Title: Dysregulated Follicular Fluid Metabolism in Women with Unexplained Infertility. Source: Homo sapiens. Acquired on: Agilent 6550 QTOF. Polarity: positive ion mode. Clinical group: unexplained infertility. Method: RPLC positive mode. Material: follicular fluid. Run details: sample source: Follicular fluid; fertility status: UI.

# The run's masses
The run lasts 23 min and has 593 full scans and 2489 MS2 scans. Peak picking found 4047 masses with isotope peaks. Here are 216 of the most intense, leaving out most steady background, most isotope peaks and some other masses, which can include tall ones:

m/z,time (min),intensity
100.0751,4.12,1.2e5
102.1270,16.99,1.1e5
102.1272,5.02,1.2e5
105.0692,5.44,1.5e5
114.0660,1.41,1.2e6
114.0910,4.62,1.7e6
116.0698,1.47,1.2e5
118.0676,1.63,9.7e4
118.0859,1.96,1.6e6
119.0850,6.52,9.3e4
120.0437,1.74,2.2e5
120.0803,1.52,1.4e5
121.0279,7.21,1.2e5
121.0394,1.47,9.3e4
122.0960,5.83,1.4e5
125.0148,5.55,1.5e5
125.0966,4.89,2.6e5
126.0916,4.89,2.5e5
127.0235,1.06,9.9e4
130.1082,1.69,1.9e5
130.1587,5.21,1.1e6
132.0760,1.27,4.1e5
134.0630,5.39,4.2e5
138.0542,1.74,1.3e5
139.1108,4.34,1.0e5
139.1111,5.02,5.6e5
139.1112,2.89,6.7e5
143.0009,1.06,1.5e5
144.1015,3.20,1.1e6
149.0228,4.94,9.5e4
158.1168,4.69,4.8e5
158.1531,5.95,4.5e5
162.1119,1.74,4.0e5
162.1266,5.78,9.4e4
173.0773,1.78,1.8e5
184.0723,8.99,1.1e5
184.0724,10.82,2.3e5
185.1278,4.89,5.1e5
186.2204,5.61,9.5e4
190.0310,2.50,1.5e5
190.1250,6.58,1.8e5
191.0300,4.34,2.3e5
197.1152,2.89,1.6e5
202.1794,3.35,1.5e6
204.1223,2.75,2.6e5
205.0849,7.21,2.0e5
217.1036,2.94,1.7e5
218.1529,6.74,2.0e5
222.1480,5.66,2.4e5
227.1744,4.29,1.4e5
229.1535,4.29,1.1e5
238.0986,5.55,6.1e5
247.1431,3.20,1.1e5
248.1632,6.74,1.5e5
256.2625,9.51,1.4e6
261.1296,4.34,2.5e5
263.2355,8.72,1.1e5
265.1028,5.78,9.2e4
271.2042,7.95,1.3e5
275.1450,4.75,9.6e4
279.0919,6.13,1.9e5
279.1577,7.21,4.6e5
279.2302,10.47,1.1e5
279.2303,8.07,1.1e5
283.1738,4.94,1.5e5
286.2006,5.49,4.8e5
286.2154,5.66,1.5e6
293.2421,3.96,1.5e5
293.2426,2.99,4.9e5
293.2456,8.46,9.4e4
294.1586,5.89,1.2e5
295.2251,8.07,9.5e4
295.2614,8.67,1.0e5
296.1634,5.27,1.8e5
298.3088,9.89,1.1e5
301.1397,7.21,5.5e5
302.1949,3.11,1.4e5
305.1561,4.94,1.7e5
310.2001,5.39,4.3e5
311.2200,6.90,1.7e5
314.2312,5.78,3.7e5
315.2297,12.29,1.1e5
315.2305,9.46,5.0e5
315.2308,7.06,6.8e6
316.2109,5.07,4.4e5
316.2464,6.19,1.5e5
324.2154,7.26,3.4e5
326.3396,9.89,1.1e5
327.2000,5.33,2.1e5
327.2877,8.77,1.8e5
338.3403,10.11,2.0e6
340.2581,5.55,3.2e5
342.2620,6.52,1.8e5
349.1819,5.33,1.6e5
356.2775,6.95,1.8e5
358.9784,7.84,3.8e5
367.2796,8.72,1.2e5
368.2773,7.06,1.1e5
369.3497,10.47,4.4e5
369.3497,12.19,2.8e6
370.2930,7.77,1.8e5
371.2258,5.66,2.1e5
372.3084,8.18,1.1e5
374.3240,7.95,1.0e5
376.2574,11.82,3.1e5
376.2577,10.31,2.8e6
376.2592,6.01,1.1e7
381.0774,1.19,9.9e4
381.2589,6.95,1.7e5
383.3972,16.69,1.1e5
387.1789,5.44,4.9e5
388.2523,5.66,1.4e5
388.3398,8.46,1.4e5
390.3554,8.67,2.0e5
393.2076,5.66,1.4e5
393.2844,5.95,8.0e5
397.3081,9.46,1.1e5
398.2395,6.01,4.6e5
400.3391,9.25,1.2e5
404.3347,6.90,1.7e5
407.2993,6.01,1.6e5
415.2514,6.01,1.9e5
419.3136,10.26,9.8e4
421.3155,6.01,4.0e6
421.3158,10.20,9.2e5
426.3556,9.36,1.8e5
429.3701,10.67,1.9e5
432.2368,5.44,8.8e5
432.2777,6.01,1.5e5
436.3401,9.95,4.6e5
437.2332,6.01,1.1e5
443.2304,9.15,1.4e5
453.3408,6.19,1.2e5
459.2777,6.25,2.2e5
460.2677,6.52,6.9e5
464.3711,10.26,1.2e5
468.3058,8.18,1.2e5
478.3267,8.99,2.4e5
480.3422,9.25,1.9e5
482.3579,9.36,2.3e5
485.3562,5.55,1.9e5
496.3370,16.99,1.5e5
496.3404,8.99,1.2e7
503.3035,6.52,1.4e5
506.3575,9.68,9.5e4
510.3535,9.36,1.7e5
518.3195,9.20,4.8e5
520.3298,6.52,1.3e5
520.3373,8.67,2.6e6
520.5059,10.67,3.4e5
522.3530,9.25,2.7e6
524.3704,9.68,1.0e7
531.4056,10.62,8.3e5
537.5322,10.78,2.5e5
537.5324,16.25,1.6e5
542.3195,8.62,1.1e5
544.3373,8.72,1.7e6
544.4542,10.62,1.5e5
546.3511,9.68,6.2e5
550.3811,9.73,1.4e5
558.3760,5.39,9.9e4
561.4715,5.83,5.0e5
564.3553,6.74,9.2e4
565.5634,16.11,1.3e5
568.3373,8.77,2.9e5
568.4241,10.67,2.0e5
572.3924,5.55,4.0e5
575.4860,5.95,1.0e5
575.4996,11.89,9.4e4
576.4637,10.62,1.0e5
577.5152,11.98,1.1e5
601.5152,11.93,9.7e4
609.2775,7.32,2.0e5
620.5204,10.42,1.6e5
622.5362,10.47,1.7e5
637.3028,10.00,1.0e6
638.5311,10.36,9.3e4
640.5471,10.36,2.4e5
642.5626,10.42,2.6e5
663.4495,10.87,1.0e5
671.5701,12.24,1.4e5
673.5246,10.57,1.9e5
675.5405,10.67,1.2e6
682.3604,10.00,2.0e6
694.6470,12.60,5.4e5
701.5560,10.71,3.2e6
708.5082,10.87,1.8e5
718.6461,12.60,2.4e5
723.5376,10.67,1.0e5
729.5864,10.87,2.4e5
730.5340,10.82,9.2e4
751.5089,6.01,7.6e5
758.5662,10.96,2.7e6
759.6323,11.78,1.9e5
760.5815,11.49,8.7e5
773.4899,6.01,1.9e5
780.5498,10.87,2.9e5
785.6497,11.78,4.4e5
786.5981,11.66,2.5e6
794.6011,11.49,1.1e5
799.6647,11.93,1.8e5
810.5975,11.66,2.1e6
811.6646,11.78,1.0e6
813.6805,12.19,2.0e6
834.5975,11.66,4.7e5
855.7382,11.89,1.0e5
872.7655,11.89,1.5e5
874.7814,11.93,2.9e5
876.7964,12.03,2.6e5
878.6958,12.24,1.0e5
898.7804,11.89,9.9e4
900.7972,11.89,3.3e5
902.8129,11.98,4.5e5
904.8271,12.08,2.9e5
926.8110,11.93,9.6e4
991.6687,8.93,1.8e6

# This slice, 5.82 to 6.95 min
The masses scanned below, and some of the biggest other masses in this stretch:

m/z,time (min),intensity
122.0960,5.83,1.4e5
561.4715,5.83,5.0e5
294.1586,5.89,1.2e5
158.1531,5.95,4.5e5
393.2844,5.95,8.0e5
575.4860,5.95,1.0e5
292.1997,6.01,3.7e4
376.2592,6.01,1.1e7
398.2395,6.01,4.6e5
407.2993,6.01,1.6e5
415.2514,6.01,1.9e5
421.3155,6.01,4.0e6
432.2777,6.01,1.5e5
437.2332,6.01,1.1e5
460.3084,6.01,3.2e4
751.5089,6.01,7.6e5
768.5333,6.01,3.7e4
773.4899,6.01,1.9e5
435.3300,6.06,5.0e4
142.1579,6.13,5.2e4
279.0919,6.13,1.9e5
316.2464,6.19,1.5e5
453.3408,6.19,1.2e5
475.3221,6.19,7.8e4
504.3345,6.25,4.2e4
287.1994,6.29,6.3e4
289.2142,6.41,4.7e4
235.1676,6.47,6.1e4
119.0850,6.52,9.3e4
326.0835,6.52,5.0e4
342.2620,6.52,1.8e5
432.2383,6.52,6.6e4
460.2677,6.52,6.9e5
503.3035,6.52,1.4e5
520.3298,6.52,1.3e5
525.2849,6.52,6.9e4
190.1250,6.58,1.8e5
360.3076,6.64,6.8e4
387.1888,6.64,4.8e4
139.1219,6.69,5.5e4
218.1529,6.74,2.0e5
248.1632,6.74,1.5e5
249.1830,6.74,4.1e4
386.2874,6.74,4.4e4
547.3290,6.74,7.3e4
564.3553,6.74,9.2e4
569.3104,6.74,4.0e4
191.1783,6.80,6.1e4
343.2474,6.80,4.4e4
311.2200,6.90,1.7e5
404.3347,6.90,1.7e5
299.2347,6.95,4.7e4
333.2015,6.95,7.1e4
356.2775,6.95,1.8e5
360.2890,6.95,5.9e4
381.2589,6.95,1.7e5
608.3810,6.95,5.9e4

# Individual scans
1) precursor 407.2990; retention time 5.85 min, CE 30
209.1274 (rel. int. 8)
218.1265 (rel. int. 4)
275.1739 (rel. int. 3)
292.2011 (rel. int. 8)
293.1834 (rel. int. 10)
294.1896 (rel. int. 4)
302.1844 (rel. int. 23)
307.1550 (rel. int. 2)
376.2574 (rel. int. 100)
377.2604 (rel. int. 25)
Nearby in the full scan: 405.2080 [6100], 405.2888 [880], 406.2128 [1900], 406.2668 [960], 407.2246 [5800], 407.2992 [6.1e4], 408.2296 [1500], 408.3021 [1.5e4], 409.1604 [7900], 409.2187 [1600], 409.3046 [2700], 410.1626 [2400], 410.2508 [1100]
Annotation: Precursor loses CH5N to 376.2574. Ranked ion formulas (unconfirmed): C22H39N4O3+ 0.65. Top candidate: [M+H]+ of C22H38N4O3. Assuming C22H39N4O3+: fragment formulas: 376.2574 C21H34N3O3+, 293.1834 C16H25N2O3+, 292.2011 C16H26N3O2+, 218.1265 C12H16N3O+, 209.1274 C11H17N2O2+.

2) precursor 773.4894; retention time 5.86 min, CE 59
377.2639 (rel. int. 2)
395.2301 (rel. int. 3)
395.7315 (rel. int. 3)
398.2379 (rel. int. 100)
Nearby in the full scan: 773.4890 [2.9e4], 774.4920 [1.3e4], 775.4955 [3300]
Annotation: Ion formula probably C42H66N6NaO6+. This ion alone may not settle the call.

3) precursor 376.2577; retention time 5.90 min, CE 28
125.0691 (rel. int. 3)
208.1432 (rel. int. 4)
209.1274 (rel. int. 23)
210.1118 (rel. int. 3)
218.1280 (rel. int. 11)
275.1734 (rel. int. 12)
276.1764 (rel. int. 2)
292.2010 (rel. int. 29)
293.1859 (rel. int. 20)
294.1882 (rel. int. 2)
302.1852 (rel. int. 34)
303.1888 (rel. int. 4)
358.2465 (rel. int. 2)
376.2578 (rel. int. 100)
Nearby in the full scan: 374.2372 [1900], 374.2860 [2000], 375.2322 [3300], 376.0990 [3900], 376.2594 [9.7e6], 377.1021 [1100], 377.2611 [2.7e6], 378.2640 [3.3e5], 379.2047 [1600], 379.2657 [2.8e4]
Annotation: The ion is C21H34N3O3+.
Assigned peaks:
- 208.1432 C11H18N3O+
- 209.1274 C11H17N2O2+
- 210.1118 C11H16NO3+
- 218.1280 C12H16N3O+
- 275.1734 C16H23N2O2+
- 292.2010 C16H26N3O2+ loss of C5H8O
- 293.1859 C19H23N3+•
- 302.1852 C17H24N3O2+ loss of C4H10O
- 358.2465 C21H32N3O2+ loss of H2O
- 376.2578 C21H34N3O3+ (precursor)

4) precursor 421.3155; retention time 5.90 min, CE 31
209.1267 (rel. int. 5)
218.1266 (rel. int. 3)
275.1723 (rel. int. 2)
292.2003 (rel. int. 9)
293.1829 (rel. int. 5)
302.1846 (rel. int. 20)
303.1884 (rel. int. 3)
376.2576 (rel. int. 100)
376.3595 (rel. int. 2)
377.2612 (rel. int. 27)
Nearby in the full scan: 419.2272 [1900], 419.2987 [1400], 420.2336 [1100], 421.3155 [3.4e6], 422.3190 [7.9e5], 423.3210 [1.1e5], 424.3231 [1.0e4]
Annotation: Precursor loses C2H7N to 376.2576. Ranked ion formulas (unconfirmed): C23H41N4O3+ 0.77. Top candidate: [M+H]+ of C23H40N4O3. Assuming C23H41N4O3+: peaks explained: 376.2576 C21H34N3O3+, 293.1829 C16H25N2O3+, 292.2003 C16H26N3O2+, 209.1267 C11H17N2O2+.

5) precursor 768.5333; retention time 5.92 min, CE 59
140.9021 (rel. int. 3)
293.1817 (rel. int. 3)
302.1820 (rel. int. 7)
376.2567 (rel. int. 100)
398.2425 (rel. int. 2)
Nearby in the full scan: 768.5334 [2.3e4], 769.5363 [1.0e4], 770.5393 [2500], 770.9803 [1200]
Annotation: Elutes with scan 2, and together they fit one molecule, C42H66N6O6, as [M+Na]+ there and [M+NH4]+ here. Without that clue: Tentatively CC(C)(C)C(=O)Nc1cc(NC(=O)C(C)(C)C)cc(NC(=O)C(C)(C)C)c1 (C21H33N3O3, [2M+NH4]+). This ion alone may not settle the call.
Assigned peaks:
- 376.2567 C21H34N3O3+

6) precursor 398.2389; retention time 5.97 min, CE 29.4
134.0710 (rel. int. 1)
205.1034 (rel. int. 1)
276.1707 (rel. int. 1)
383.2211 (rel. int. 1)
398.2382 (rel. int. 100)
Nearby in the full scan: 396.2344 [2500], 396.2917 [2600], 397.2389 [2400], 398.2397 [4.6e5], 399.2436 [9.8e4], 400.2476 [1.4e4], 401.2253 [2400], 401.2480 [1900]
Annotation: The ion is C21H33N3NaO3+. This ion alone may not settle the call.

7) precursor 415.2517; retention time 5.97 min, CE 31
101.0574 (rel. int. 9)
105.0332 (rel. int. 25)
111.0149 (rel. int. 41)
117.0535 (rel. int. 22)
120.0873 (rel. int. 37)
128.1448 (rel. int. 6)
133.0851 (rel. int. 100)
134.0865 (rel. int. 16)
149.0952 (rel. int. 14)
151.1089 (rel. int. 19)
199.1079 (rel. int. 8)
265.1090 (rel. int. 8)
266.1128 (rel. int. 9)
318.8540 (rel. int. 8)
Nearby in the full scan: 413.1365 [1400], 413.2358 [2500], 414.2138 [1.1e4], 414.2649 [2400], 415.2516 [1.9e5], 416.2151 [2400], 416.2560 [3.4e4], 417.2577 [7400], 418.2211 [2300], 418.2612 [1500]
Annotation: [M+H]+ of C18H38O10, probably Nonaethylene glycol, OCCOCCOCCOCCOCCOCCOCCOCCOCCO.
Assigned peaks:
- 105.0332 C7H5O+
- 117.0535 C5H9O3+
- 133.0851 C6H13O3+
- 149.0952 C10H13O+
Ranked candidates for C18H38O10 [M+H]+:
- Nonaethylene glycol, OCCOCCOCCOCCOCCOCCOCCOCCOCCO: 0.81
- other: 0.19

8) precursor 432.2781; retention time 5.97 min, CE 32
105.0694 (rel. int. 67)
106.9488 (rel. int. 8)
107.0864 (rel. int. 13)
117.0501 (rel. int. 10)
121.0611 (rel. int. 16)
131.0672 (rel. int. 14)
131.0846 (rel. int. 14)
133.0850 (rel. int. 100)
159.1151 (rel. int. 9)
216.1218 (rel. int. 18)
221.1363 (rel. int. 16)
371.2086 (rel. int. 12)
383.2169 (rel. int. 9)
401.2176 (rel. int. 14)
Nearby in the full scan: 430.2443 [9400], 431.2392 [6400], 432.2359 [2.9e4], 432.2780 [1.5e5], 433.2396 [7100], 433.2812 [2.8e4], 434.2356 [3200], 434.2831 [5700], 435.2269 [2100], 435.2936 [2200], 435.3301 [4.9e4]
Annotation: Appears at about the same time as scan 7, and together they fit one molecule, C18H38O10, as [M+H]+ there and [M+NH4]+ here. [M+NH4]+ of C18H38O10, probably Nonaethylene glycol, OCCOCCOCCOCCOCCOCCOCCOCCOCCO. This ion alone may not settle the call.
Assigned peaks:
- 105.0694 C8H9+
- 131.0846 C10H11+
- 133.0850 C6H13O3+
- 159.1151 C12H15+
- 216.1218 C10H18NO4+
- 221.1363 C10H21O5+

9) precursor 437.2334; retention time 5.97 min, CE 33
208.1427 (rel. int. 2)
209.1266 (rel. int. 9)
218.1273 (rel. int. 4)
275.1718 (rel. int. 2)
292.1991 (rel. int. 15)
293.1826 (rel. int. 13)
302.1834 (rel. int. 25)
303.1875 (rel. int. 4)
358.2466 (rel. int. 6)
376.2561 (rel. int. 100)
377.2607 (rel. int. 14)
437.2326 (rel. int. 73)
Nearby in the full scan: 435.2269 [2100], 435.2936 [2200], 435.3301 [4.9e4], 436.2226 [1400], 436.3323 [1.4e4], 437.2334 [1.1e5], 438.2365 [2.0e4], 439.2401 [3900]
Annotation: Comes out with scan 7, and the two masses fit one molecule, C18H38O10, as [M+H]+ there and [M+Na]+ here. So this ion is probably C18H38NaO10+.

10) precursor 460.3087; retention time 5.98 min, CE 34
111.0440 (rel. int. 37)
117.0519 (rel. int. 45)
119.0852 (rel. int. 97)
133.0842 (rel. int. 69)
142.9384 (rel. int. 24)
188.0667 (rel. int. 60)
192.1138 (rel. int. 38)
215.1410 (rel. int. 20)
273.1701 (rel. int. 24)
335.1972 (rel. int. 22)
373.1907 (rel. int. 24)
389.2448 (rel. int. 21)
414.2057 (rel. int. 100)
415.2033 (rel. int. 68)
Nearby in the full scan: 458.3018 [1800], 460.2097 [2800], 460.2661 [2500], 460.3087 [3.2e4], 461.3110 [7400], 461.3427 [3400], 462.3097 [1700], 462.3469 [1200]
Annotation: Small ions: 119.0852 C9H11+, 111.0440 C6H7O2+.

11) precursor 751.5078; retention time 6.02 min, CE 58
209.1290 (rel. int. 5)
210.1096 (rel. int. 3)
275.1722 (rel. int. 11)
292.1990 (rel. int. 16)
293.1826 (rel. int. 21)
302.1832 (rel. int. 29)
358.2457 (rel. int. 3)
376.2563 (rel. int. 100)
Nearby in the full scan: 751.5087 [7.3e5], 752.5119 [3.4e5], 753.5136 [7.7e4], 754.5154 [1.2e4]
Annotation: Appears at about the same time as scan 5, and the two masses fit one molecule, C21H33N3O3, as [2M+NH4]+ there and [2M+H]+ here. That would make the ion C42H67N6O6+.
Assigned peaks:
- 376.2563 C21H34N3O3+

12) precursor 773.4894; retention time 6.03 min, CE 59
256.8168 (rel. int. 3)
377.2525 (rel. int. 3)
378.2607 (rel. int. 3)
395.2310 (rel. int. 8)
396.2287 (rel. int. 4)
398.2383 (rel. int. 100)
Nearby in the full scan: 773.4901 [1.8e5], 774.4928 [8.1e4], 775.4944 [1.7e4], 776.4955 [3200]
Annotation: Elutes with scan 5, and the two masses fit one molecule, C21H33N3O3, as [2M+NH4]+ there and [2M+Na]+ here. The ion is then C42H66N6NaO6+.

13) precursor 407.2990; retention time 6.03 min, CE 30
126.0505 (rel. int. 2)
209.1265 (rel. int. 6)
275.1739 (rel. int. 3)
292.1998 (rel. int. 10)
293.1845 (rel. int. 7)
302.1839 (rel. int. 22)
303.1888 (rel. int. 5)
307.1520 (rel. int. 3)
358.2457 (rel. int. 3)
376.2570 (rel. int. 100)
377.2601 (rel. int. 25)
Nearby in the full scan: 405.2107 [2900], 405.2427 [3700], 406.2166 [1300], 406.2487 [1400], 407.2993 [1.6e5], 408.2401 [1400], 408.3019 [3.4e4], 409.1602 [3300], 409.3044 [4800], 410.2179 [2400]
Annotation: Precursor loses CH5N to 376.2570. Ranked ion formulas (unconfirmed): C22H39N4O3+ 0.20.

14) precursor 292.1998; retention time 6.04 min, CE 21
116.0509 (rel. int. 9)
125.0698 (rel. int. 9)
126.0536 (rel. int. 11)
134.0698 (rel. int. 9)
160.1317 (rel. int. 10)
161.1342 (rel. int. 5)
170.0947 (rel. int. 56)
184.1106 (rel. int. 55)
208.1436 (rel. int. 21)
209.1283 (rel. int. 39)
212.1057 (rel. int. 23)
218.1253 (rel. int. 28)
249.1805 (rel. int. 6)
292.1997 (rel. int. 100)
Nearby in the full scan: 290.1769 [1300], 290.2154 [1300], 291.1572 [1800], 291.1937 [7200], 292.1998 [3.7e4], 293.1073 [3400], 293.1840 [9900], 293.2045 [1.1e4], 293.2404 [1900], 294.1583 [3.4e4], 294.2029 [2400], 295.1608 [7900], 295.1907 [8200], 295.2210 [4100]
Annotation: The ion is C16H26N3O2+. May be an in-source fragment.

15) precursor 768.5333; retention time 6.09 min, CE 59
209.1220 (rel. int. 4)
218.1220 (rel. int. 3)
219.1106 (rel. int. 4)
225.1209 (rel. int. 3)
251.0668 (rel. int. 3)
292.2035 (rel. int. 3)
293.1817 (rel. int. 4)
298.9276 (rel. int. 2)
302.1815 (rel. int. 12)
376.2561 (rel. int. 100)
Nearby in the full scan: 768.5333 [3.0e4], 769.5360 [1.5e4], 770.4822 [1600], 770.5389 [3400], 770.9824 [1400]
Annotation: This mass peaks at the same time as that of scan 2, and together they fit one molecule, C42H66N6O6, as [M+Na]+ there and [M+NH4]+ here. Without that clue: Tentatively CC(C)(C)C(=O)Nc1cc(NC(=O)C(C)(C)C)cc(NC(=O)C(C)(C)C)c1 (C21H33N3O3, [2M+NH4]+). Class: Benzene and substituted derivatives. This ion alone may not settle the call.
Assigned peaks:
- 219.1106 C12H15N2O2+
- 302.1815 C12H24N5O4+

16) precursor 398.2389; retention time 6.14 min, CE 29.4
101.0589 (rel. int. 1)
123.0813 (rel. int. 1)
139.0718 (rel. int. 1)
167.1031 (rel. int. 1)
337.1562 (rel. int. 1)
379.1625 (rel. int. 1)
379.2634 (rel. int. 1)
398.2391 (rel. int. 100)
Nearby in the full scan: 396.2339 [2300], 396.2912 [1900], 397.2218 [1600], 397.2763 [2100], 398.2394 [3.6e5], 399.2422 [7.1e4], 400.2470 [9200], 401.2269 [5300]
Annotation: The ion is C21H33N3NaO3+. This ion alone may not settle the call.

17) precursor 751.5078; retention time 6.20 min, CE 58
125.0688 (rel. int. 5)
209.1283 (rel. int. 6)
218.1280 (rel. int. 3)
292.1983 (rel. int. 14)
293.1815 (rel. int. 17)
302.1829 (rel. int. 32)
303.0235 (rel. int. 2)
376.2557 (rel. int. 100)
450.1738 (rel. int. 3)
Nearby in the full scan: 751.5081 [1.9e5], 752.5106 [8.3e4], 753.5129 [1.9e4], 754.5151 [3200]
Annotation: This mass peaks at the same time as that of scan 5, and the two masses fit one molecule, C21H33N3O3, as [2M+NH4]+ there and [2M+H]+ here. So this ion is probably C42H67N6O6+.

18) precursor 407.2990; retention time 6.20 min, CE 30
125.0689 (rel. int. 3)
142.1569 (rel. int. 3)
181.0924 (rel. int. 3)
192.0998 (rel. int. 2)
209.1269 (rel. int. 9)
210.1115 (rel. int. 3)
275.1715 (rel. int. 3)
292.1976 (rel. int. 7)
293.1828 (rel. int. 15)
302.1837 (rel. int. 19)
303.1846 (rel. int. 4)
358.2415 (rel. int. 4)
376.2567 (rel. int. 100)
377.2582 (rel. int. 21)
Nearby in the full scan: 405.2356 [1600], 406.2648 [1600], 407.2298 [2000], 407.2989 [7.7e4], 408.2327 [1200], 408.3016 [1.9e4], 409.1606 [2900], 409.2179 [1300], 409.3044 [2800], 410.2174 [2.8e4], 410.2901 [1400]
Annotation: Precursor loses CH5N to 376.2567. Ranked ion formulas (unconfirmed): C22H39N4O3+ 0.19.

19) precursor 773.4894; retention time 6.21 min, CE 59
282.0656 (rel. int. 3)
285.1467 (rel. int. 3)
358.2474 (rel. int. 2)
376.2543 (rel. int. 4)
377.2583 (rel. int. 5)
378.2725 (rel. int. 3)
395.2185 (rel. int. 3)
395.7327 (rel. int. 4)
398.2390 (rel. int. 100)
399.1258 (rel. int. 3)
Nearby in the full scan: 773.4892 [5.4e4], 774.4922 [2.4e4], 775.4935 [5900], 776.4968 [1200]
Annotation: This mass peaks at the same time as that of scan 5, and the two masses fit one molecule, C21H33N3O3, as [2M+NH4]+ there and [2M+Na]+ here. The ion is then C42H66N6NaO6+.
Assigned peaks:
- 377.2583 C25H33N2O+

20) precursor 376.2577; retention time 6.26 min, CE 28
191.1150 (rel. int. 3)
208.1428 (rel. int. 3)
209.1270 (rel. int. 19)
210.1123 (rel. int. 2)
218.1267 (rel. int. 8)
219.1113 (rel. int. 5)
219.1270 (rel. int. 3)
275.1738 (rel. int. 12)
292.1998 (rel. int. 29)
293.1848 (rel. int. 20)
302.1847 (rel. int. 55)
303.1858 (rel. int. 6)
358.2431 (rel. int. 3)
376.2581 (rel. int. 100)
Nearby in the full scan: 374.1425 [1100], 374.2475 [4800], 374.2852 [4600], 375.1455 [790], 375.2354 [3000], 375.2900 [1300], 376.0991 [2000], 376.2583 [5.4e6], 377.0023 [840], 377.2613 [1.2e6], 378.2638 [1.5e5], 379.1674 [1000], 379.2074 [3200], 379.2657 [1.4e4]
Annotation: The ion is C21H34N3O3+.
Assigned peaks:
- 208.1428 C11H18N3O+
- 209.1270 C11H17N2O2+
- 210.1123 C11H16NO3+
- 218.1267 C12H16N3O+
- 219.1113 C12H15N2O2+
- 275.1738 C16H23N2O2+
- 292.1998 C16H26N3O2+ loss of C5H8O
- 293.1848 C16H25N2O3+ loss of C5H9N
- 302.1847 C17H24N3O2+ loss of C4H10O
- 376.2581 C21H34N3O3+ (precursor)

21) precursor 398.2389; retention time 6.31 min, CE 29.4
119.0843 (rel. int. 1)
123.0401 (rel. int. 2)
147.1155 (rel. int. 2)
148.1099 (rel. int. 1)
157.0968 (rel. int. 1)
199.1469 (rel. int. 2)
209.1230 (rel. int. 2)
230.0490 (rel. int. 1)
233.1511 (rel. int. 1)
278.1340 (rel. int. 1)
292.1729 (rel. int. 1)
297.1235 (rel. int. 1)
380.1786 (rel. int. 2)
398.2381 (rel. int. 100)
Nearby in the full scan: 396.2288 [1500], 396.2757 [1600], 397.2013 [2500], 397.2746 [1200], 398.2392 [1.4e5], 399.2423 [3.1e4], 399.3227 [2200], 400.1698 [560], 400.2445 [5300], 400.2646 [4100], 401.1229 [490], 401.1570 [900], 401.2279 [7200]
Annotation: The ion is C21H33N3NaO3+. This ion alone may not settle the call.

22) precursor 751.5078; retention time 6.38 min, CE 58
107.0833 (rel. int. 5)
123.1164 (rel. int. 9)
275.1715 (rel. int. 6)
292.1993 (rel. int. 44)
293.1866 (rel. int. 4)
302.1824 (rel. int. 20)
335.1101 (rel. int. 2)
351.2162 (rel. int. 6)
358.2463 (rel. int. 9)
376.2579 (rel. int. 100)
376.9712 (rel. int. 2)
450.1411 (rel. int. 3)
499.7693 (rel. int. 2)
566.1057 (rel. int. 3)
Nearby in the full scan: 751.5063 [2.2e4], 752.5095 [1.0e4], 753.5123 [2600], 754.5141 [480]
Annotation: This mass peaks at the same time as that of scan 5, and the two masses fit one molecule, C21H33N3O3, as [2M+NH4]+ there and [2M+H]+ here. That would make the ion C42H67N6O6+.
Assigned peaks:
- 123.1164 C9H15+
- 292.1993 C16H26N3O2+
- 358.2463 C21H32N3O2+
- 376.2579 C21H34N3O3+

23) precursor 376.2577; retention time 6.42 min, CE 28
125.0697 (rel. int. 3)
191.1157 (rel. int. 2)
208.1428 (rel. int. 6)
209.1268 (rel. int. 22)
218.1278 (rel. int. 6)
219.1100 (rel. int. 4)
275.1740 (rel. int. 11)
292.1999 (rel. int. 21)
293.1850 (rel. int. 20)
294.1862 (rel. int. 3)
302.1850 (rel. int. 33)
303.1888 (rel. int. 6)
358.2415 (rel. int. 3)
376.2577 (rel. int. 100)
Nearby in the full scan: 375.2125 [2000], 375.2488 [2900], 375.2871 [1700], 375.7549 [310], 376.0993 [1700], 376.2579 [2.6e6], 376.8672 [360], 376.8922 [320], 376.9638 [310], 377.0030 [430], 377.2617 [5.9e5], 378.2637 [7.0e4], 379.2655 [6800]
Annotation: Tentatively CC(C)(C)C(=O)Nc1cc(NC(=O)C(C)(C)C)cc(NC(=O)C(C)(C)C)c1 (C21H33N3O3, [M+H]+).
Assigned peaks:
- 125.0697 C6H9N2O+
- 208.1428 C11H18N3O+
- 209.1268 C11H17N2O2+
- 218.1278 C12H16N3O+
- 275.1740 C16H23N2O2+
- 292.1999 C16H26N3O2+ loss of C5H8O
- 293.1850 C16H25N2O3+ loss of C5H9N
- 302.1850 C17H24N3O2+ loss of C4H10O
- 376.2577 C21H34N3O3+ (precursor)
Ranked candidates for C21H33N3O3 [M+H]+:
- CC(C)(C)C(=O)Nc1cc(NC(=O)C(C)(C)C)cc(NC(=O)C(C)(C)C)c1: 0.52
- other: 0.48

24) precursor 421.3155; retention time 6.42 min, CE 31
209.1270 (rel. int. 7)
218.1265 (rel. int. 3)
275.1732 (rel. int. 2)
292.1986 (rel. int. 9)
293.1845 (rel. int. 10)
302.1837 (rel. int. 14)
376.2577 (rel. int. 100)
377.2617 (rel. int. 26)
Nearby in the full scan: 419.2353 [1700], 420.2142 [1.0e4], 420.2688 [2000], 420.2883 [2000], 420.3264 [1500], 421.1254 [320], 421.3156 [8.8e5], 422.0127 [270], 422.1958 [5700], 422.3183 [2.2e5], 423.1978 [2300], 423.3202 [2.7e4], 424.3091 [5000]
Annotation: Precursor loses C2H7N to 376.2577. Ranked ion formulas (unconfirmed): C23H41N4O3+ 0.53. Top candidate: [M+H]+ of C23H40N4O3. Assuming C23H41N4O3+: assigned ions: 376.2577 C21H34N3O3+, 293.1845 C16H25N2O3+, 209.1270 C11H17N2O2+.

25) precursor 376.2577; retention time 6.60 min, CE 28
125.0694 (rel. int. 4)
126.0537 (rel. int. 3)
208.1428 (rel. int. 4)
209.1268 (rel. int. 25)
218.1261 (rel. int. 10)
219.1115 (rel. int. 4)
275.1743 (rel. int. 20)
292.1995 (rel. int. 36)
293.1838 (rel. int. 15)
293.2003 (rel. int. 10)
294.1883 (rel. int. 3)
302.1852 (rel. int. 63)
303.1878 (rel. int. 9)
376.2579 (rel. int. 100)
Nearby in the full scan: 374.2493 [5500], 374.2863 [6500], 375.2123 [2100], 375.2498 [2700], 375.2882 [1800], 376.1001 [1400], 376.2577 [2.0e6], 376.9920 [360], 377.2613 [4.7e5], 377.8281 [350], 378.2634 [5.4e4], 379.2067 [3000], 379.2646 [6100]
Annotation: The ion is C21H34N3O3+.
Assigned peaks:
- 125.0694 C6H9N2O+
- 126.0537 C6H8NO2+
- 208.1428 C11H18N3O+
- 209.1268 C11H17N2O2+
- 219.1115 C12H15N2O2+
- 275.1743 C16H23N2O2+
- 292.1995 C16H26N3O2+ loss of C5H8O
- 293.1838 C16H25N2O3+ loss of C5H9N
- 302.1852 C17H24N3O2+ loss of C4H10O
- 376.2579 C21H34N3O3+ (precursor)

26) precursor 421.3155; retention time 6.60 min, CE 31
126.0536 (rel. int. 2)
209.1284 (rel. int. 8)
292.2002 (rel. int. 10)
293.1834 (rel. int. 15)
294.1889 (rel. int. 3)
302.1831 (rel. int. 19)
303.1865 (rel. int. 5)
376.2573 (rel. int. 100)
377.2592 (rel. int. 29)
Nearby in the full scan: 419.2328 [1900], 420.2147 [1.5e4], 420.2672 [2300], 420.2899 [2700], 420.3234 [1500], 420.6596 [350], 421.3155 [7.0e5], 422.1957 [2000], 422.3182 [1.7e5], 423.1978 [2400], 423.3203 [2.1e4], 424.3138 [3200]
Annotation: Precursor loses C2H7N to 376.2573. Ranked ion formulas (unconfirmed): C23H41N4O3+ 0.24.

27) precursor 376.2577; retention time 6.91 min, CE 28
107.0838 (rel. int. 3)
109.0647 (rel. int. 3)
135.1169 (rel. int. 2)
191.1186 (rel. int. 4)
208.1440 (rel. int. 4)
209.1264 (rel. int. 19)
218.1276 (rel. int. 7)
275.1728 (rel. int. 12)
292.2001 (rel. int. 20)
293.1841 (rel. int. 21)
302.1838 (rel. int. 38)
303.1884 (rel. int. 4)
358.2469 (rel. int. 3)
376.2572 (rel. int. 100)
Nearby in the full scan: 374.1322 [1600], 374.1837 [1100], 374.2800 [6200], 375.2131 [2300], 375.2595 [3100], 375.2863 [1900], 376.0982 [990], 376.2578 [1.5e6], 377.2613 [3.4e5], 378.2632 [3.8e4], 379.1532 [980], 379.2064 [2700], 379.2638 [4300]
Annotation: The ion is C21H34N3O3+.
Assigned peaks:
- 109.0647 C7H9O+
- 135.1169 C10H15+
- 208.1440 C11H18N3O+
- 209.1264 C11H17N2O2+
- 218.1276 C12H16N3O+
- 275.1728 C16H23N2O2+
- 292.2001 C16H26N3O2+ loss of C5H8O
- 293.1841 C16H25N2O3+ loss of C5H9N
- 302.1838 C17H24N3O2+ loss of C4H10O
- 358.2469 C21H32N3O2+ loss of H2O
- 376.2572 C21H34N3O3+ (precursor)

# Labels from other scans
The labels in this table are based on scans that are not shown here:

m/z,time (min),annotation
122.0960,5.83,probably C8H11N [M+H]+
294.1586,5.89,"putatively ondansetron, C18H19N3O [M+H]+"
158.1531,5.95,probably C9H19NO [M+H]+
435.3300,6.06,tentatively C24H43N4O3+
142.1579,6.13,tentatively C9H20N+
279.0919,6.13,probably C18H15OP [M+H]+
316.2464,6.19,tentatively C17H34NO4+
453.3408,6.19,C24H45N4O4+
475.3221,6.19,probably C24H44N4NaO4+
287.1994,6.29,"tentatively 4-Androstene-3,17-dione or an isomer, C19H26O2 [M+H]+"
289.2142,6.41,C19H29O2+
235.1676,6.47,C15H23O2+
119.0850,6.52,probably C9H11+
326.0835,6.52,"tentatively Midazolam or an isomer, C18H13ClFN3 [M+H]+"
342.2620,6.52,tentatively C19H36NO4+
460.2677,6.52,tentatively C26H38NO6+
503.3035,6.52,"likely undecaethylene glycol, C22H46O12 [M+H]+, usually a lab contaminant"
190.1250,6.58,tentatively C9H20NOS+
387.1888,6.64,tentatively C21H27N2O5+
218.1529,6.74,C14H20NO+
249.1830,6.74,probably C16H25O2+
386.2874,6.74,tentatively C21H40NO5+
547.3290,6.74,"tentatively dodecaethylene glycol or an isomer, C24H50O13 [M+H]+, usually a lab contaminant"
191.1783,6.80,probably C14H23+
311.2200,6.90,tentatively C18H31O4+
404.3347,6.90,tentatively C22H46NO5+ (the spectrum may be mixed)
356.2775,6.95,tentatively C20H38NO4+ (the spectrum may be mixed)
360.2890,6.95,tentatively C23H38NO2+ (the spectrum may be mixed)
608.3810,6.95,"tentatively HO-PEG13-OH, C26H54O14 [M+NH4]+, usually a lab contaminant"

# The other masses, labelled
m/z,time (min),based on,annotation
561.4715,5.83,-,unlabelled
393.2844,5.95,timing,"probably [M+NH4]+ of the molecule that gives 376.2592 (C21H33N3O3), usually a lab contaminant"
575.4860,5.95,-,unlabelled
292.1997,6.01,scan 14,probably C16H26N3O2+
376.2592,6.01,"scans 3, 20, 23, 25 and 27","tentatively CC(C)(C)C(=O)Nc1cc(NC(=O)C(C)(C)C)cc(NC(=O)C(C)(C)C)c1, C21H33N3O3 [M+H]+, usually a lab contaminant"
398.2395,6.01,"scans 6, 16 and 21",probably C21H33N3NaO3+
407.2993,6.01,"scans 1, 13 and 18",unlabelled
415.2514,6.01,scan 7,"likely Nonaethylene glycol, C18H38O10 [M+H]+, usually a lab contaminant"
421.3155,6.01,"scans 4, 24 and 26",unlabelled
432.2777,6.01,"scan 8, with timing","probably [M+NH4]+ of the molecule that gives 415.2514 (likely Nonaethylene glycol), usually a lab contaminant"
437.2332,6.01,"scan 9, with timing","probably [M+Na]+ of the molecule that gives 415.2514 (likely Nonaethylene glycol), usually a lab contaminant"
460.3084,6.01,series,"likely an ethoxylated polymer, one of a series 44.026 Da apart in neutral mass"
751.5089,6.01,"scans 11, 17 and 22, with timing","probably [2M+H]+ of the molecule that gives 376.2592 (C21H33N3O3), usually a lab contaminant"
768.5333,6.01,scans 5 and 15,"tentatively CC(C)(C)C(=O)Nc1cc(NC(=O)C(C)(C)C)cc(NC(=O)C(C)(C)C)c1, C21H33N3O3 [2M+NH4]+, usually a lab contaminant"
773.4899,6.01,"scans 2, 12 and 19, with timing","probably [2M+Na]+ of the molecule that gives 768.5333 (C21H33N3O3), usually a lab contaminant"
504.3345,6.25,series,"likely an ethoxylated polymer, one of a series 44.026 Da apart in neutral mass"
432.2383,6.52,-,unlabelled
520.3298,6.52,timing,"probably [M+NH4]+ of the molecule that gives 503.3035 (likely undecaethylene glycol), usually a lab contaminant"
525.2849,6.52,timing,"probably [M+Na]+ of the molecule that gives 503.3035 (likely undecaethylene glycol), usually a lab contaminant"
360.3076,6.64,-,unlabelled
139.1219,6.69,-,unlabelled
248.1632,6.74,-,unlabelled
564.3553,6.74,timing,"probably [M+NH4]+ of the molecule that gives 547.3290 (tentatively dodecaethylene glycol or an isomer), usually a lab contaminant"
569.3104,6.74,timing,"probably [M+Na]+ of the molecule that gives 547.3290 (tentatively dodecaethylene glycol or an isomer), usually a lab contaminant"
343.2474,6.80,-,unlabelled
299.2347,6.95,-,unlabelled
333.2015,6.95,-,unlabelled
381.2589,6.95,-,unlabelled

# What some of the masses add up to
- At 6.01 min, 3 masses probably come from one molecule, likely Nonaethylene glycol (C18H38O10), usually a lab contaminant: 415.2514 [M+H]+, 437.2332 [M+Na]+ and 432.2777 [M+NH4]+.
- At 6.01 min, 3 masses probably come from one molecule, tentatively CC(C)(C)C(=O)Nc1cc(NC(=O)C(C)(C)C)cc(NC(=O)C(C)(C)C)c1 (C21H33N3O3), usually a lab contaminant: 376.2592 [M+H]+, 393.2844 [M+NH4]+ and 751.5089 [2M+H]+.
- At 6.01 min, 2 masses probably come from one molecule, tentatively CC(C)(C)C(=O)Nc1cc(NC(=O)C(C)(C)C)cc(NC(=O)C(C)(C)C)c1 (C21H33N3O3), usually a lab contaminant: 768.5333 [2M+NH4]+ and 773.4899 [2M+Na]+.
- At 6.52 min, 3 masses probably come from one molecule, likely undecaethylene glycol (C22H46O12), usually a lab contaminant: 503.3035 [M+H]+, 525.2849 [M+Na]+ and 520.3298 [M+NH4]+.
- At 6.74 min, 3 masses probably come from one molecule, tentatively dodecaethylene glycol or an isomer (C24H50O13), usually a lab contaminant: 547.3290 [M+H]+, 569.3104 [M+Na]+ and 564.3553 [M+NH4]+.